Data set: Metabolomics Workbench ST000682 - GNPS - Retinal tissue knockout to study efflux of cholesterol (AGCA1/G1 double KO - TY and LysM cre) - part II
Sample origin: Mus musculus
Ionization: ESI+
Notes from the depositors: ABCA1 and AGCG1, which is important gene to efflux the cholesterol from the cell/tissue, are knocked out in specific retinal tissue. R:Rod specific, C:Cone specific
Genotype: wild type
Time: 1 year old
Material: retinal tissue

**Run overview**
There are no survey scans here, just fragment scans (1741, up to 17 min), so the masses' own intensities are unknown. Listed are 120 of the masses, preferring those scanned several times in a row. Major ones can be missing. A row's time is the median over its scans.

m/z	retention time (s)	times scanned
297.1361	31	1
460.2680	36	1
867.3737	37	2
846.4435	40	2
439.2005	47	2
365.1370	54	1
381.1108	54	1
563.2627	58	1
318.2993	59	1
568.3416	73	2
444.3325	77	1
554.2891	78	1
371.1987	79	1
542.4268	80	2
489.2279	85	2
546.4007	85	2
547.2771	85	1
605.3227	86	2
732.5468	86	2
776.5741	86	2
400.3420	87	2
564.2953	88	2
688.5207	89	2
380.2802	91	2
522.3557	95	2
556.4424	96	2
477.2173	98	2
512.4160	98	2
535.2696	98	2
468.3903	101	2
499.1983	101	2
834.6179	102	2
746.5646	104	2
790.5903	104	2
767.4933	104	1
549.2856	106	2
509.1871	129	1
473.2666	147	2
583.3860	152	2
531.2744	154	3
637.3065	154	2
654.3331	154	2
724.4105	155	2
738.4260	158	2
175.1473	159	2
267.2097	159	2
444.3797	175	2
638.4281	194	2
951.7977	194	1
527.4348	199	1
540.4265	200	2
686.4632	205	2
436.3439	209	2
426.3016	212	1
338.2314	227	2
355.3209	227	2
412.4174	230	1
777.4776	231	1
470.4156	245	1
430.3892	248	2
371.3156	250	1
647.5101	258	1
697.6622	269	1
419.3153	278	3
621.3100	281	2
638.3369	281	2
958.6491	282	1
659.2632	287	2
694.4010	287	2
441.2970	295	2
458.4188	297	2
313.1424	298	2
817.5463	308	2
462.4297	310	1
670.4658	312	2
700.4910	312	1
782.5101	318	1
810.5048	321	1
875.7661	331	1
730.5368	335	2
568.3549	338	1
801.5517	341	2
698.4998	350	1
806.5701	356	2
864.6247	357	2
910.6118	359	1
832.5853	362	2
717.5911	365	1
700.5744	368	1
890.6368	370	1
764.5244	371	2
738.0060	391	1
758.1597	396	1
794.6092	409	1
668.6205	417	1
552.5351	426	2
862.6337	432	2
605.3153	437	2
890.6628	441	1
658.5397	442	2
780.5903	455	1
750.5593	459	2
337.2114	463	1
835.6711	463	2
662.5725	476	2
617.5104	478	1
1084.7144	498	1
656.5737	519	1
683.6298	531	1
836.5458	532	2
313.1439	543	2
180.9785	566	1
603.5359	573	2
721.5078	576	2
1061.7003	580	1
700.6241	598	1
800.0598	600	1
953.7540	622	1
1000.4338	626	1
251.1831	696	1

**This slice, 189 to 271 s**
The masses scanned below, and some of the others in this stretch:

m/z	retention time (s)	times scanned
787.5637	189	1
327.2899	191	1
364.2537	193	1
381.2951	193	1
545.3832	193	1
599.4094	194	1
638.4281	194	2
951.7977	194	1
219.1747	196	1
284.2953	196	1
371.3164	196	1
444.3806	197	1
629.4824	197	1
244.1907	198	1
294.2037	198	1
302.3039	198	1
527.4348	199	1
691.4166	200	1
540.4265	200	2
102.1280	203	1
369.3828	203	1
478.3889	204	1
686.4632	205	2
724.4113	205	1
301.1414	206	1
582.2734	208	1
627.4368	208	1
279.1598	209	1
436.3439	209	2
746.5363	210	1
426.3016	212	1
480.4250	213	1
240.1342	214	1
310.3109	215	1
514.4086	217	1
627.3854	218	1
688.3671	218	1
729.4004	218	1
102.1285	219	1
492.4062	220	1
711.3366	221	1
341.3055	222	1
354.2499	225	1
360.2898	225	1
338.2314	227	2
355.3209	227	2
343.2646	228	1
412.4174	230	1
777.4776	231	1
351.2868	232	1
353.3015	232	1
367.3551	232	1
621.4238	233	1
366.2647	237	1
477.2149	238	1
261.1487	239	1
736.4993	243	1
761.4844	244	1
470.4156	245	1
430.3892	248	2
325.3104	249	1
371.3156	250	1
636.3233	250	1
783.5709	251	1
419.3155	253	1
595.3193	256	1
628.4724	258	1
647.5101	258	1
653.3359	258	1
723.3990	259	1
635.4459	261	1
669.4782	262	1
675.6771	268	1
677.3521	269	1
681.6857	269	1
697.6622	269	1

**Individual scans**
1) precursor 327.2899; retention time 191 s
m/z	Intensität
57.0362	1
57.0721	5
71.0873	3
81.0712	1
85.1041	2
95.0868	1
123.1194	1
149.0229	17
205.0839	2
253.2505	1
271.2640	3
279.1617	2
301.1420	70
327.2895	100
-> Composition C20H39O3+; not identified further. A better scan would help confirm this.

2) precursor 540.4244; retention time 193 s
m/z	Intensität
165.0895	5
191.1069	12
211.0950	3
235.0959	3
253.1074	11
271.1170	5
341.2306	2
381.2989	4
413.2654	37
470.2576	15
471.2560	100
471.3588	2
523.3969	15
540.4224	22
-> Best ion formula, uncertain: C31H58NO6+. This ion alone may not settle the call. Much of the strong signal is not assigned to this ion.

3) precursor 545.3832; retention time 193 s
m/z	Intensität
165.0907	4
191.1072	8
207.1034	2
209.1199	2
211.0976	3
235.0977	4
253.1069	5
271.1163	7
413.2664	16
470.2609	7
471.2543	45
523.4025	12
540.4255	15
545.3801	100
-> Best ion formula, uncertain: C31H54NaO6+.

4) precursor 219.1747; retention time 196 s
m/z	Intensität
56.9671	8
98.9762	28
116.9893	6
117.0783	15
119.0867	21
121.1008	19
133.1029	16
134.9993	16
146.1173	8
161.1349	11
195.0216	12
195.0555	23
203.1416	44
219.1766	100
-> Best ion formula, uncertain: C15H23O+.

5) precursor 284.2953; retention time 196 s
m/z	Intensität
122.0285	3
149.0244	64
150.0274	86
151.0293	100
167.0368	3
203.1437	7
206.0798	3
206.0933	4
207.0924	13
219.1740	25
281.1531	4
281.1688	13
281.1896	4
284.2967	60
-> Best ion formula, uncertain: C18H38NO+. Much of the strong signal is not assigned to this ion.

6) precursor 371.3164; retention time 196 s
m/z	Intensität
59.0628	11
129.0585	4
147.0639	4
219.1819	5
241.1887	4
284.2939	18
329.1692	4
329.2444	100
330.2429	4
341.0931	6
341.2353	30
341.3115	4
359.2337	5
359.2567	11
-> Composition C22H43O4+; not identified further. A better scan would help confirm this. Much of the strong signal is not assigned to this ion.

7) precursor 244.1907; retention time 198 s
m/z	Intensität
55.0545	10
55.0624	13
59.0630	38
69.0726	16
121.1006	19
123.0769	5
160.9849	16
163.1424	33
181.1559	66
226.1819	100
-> Composition C13H26NO3+; not identified further. Much of the strong signal is not assigned to this ion.

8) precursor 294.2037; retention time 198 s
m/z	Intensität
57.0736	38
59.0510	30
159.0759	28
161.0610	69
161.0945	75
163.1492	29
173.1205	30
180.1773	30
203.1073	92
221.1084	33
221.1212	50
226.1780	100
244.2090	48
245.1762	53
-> Unassigned.

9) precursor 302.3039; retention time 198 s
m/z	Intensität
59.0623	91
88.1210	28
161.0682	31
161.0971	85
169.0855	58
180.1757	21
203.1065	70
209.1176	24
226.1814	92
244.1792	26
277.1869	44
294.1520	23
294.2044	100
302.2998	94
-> Best ion formula, uncertain: C18H40NO2+. A better scan would help confirm this.

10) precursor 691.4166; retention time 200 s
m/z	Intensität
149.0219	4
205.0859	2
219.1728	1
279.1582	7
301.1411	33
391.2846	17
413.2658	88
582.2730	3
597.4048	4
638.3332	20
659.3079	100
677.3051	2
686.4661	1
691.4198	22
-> Best ion formula, uncertain: C40H60NaO8+. A better scan would help confirm this.
Peaks: 691.4198 precursor; 413.2658 C24H38NaO4+; 301.1411 C16H22NaO4+
Ranked candidates for C40H60O8 [M+Na]+: CCC(C)C(=O)c1c(O)c(CC=C(C)C)c(O)c(C(CCCCC(C)C)c2c(O)c(CC=C(C)C)c(O)c(C(O)C(C)CC)c2O)c1O (in silico), p=12%; something else, p=88%

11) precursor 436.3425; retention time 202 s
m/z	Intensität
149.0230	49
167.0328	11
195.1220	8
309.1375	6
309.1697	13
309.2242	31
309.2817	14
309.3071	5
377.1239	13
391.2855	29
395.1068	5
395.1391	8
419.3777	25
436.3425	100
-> Best ion formula, uncertain: C26H46NO4+.

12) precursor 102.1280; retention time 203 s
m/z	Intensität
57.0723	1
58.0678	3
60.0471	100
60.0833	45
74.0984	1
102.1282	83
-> Best ion formula, uncertain: C6H16N+. Much of the strong signal is not assigned to this ion.

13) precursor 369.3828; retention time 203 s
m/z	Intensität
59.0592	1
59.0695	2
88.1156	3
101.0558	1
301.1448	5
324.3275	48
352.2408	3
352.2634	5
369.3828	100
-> C23H49N2O+; most likely C23H48N2O as [M+H]+. No structure assigned.
Peaks: 369.3828 precursor; 324.3275 C21H42NO+ loss of C2H7N
Ranked candidates for C23H48N2O [M+H]+: Stearamidopropyl dimethylamine, CCCCCCCCCCCCCCCCCC(=O)NCCCN(C)C, p=46%; N-[3-(dimethylamino)propyl]-16-methylheptadecanamide, CC(C)CCCCCCCCCCCCCCC(=O)NCCCN(C)C, p=18%; N-[1-(dimethylamino)propan-2-yl]octadecanamide, CCCCCCCCCCCCCCCCCC(=O)NC(C)CN(C)C, p=5%; something else, p=31%

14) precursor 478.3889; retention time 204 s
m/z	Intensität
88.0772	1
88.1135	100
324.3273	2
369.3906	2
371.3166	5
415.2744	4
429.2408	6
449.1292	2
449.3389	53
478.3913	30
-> Best ion formula, uncertain: C29H52NO4+.
Peaks: 478.3913 precursor; 371.3166 C22H43O4+; 88.1135 C5H14N+

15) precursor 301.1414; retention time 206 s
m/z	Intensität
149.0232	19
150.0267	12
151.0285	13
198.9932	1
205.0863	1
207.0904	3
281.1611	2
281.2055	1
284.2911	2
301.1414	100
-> C16H22NaO4+; most likely C16H22O4 as [M+Na]+. No structure assigned.

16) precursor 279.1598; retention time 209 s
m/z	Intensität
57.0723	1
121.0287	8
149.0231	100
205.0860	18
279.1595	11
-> Tentatively Dibutyl phthalate, CCCCOC(=O)c1ccccc1C(=O)OCCCC or a related isomer (C16H22O4, [M+H]+).
Peaks: 279.1595 precursor; 205.0860 C12H13O3+ loss of C4H10O; 149.0231 C8H5O3+; 121.0287 C7H5O2+
Ranked candidates for C16H22O4 [M+H]+: Dibutyl phthalate, CCCCOC(=O)c1ccccc1C(=O)OCCCC, p=34%; Octyl hydrogen phthalate, CCCCCCCCOC(=O)c1ccccc1C(=O)O, p=8%; Butyl isobutyl phthalate, CCCCOC(=O)c1ccccc1C(=O)OCC(C)C, p=8%; Diisobutyl phthalate, CC(C)COC(=O)c1ccccc1C(=O)OCC(C)C, p=6%; something else, p=44%

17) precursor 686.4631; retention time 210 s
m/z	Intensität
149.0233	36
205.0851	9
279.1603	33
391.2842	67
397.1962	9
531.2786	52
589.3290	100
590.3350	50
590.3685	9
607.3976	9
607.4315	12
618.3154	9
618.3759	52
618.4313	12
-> Best ion formula, uncertain: C40H64NO8+. This ion alone may not settle the call.

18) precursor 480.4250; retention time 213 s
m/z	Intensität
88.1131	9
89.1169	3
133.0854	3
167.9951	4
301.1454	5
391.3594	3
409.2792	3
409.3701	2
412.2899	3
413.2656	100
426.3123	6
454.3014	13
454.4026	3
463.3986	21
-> Best ion formula, uncertain: C26H58NO6+. This spectrum alone may not be enough to confirm it. Much of the strong signal is not assigned to this ion.

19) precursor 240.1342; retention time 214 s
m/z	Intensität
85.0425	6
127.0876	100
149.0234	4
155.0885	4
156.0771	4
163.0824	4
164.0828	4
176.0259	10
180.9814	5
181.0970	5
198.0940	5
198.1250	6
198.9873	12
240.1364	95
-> Low-mass fragments fit 127.0876 C6H11N2O+. Tentative formulas, best first: C11H18N3O3+, score 0.10.

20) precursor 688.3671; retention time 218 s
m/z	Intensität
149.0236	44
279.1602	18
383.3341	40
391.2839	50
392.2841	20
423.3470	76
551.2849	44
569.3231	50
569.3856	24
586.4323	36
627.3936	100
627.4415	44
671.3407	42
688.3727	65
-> Neutral losses: NH3 to 671.3407. Tentative formulas, best first: C32H59NNaO11S+, score 0.10.

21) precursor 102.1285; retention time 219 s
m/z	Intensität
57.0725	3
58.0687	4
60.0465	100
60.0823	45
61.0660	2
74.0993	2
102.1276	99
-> Best ion formula, uncertain: C6H16N+. Much of the strong signal is not assigned to this ion.

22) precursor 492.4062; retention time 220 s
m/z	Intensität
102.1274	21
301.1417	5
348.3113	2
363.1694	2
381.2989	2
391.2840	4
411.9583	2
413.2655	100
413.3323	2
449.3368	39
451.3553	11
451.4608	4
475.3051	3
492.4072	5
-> Best ion formula, uncertain: C30H54NO4+. A better scan would help confirm this. Much of the strong signal is not assigned to this ion.

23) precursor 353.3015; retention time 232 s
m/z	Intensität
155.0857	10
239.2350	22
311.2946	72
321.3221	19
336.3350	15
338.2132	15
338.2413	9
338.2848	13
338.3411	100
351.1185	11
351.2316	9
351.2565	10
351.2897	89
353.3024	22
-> Best ion formula, uncertain: C20H42NaO3+. This ion alone may not settle the call.

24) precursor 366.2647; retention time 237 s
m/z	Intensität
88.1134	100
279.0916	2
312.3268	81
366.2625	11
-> Best ion formula, uncertain: C21H36NO4+.
Peaks: 366.2625 precursor; 88.1134 C5H14N+
Ranked candidates for C21H32O4 [M+NH4]+: CC(=O)C1(O)CCC2C3CCC4CC(O)CCC4(C)C3C(=O)CC21C, p=10%; something else, p=90%

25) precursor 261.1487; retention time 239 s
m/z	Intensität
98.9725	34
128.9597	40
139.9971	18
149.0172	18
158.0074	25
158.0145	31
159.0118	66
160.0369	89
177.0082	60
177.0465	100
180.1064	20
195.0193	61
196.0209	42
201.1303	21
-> Best ion formula, uncertain: C16H21O3+. This ion alone may not settle the call. Much of the strong signal is not assigned to this ion.

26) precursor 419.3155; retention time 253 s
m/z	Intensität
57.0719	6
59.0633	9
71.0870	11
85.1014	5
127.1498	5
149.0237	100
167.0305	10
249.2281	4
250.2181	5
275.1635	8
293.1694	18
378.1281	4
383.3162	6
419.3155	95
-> C26H43O4+; most likely C26H42O4 as [M+H]+. No structure assigned.
Peaks: 419.3155 precursor; 275.1635 C17H23O3+; 149.0237 C8H5O3+; 85.1014 C6H13+; 71.0870 C5H11+
Ranked candidates for C26H42O4 [M+H]+: bis(2,4-dimethylheptyl) benzene-1,2-dicarboxylate, CCCC(C)CC(C)COC(=O)c1ccccc1C(=O)OCC(C)CC(C)CCC, p=5%; CCCC(C)CC(C)COC(=O)c1ccccc1C(=O)OCCCC(C)CC(C)C, p=4%; bis(4,5-dimethylheptyl) benzene-1,2-dicarboxylate, CCC(C)C(C)CCCOC(=O)c1ccccc1C(=O)OCCCC(C)C(C)CC, p=3%; something else, p=88%

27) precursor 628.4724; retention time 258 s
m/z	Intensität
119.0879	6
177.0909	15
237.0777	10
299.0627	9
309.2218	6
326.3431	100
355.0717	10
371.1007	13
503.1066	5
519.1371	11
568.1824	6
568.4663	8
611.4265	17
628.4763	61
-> Best ion formula, uncertain: C34H66N3O5S+.
Peaks: 628.4763 precursor; 568.4663 C32H62N3O5+ loss of C2H4S; 326.3431 C21H44NO+; 177.0909 C11H13O2+; 119.0879 C6H15S+
Ranked candidates for C34H65N3O5S [M+H]+: Squalamine, CC(C)C(CCC(C)C1CCC2C3C(O)CC4CC(NCCCNCCCCN)CCC4(C)C3CCC12C)OS(=O)(=O)O, p=10%; something else, p=90%

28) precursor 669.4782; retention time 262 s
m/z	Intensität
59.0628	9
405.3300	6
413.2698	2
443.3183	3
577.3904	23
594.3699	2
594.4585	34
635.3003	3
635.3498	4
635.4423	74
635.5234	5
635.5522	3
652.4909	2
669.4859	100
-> Tentative formulas, best first: C33H70N2O9P+, score 0.15.

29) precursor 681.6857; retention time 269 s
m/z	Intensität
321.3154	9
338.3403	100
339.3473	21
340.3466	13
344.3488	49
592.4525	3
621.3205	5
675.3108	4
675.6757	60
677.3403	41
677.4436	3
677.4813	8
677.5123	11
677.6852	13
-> Tentatively the lipid Cer 43:1;O2 (C43H85NO3, [M+NH4]+). Much of the strong signal is not assigned to this ion.

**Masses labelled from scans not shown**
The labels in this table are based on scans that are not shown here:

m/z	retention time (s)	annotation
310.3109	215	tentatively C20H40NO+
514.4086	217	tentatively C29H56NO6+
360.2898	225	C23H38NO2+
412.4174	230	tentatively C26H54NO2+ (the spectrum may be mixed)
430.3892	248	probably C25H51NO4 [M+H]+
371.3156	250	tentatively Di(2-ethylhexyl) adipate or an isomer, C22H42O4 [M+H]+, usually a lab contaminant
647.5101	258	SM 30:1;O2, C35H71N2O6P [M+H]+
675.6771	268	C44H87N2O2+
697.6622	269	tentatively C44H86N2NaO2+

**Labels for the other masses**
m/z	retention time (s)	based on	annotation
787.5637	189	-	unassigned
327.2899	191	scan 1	probably C20H39O3+
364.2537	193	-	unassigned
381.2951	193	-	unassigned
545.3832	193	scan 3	tentatively C31H54NaO6+
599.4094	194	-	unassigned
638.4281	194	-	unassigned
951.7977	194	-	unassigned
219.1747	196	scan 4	tentatively C15H23O+
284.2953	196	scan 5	tentatively C18H38NO+ (the spectrum may be mixed)
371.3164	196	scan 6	probably C22H43O4+ (the spectrum may be mixed)
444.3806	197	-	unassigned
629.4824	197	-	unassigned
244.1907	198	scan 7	probably C13H26NO3+ (the spectrum may be mixed)
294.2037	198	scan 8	unassigned
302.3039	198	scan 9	tentatively C18H40NO2+
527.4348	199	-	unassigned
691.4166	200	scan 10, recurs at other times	tentatively C40H60NaO8+ (perhaps background, or a peak's tail)
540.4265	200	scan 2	tentatively C31H58NO6+ (the spectrum may be mixed)
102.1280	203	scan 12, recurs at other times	tentatively C6H16N+ (the spectrum may be mixed) (perhaps background, or a peak's tail)
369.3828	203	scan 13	probably C23H48N2O [M+H]+
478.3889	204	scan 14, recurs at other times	tentatively C29H52NO4+ (perhaps background, or a peak's tail)
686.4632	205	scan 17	tentatively C40H64NO8+
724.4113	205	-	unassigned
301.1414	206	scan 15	probably C16H22O4 [M+Na]+
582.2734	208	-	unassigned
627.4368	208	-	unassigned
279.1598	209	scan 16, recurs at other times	tentatively Dibutyl phthalate or an isomer, C16H22O4 [M+H]+, usually a lab contaminant (perhaps background, or a peak's tail)
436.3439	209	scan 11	tentatively C26H46NO4+
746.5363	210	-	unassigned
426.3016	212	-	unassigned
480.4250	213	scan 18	tentatively C26H58NO6+ (the spectrum may be mixed)
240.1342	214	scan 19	unassigned
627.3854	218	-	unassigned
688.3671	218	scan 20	unassigned
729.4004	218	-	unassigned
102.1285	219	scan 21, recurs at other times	tentatively C6H16N+ (the spectrum may be mixed) (perhaps background, or a peak's tail)
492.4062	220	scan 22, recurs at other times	tentatively C30H54NO4+ (the spectrum may be mixed) (perhaps background, or a peak's tail)
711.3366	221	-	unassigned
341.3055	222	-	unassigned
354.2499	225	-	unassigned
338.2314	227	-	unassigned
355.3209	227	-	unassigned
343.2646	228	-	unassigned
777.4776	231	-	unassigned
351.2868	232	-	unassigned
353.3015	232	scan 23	tentatively C20H42NaO3+
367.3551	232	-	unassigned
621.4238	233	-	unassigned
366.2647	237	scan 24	tentatively C21H36NO4+
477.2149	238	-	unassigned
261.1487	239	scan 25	tentatively C16H21O3+ (the spectrum may be mixed)
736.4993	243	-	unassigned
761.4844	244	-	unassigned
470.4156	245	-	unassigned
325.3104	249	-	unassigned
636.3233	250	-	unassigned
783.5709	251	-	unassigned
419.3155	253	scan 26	probably C26H42O4 [M+H]+
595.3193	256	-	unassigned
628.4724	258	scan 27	tentatively C34H66N3O5S+
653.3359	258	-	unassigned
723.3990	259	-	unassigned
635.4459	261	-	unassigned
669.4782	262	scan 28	unassigned
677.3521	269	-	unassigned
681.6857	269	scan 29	tentatively Cer 43:1;O2, C43H85NO3 [M+NH4]+ (the spectrum may be mixed)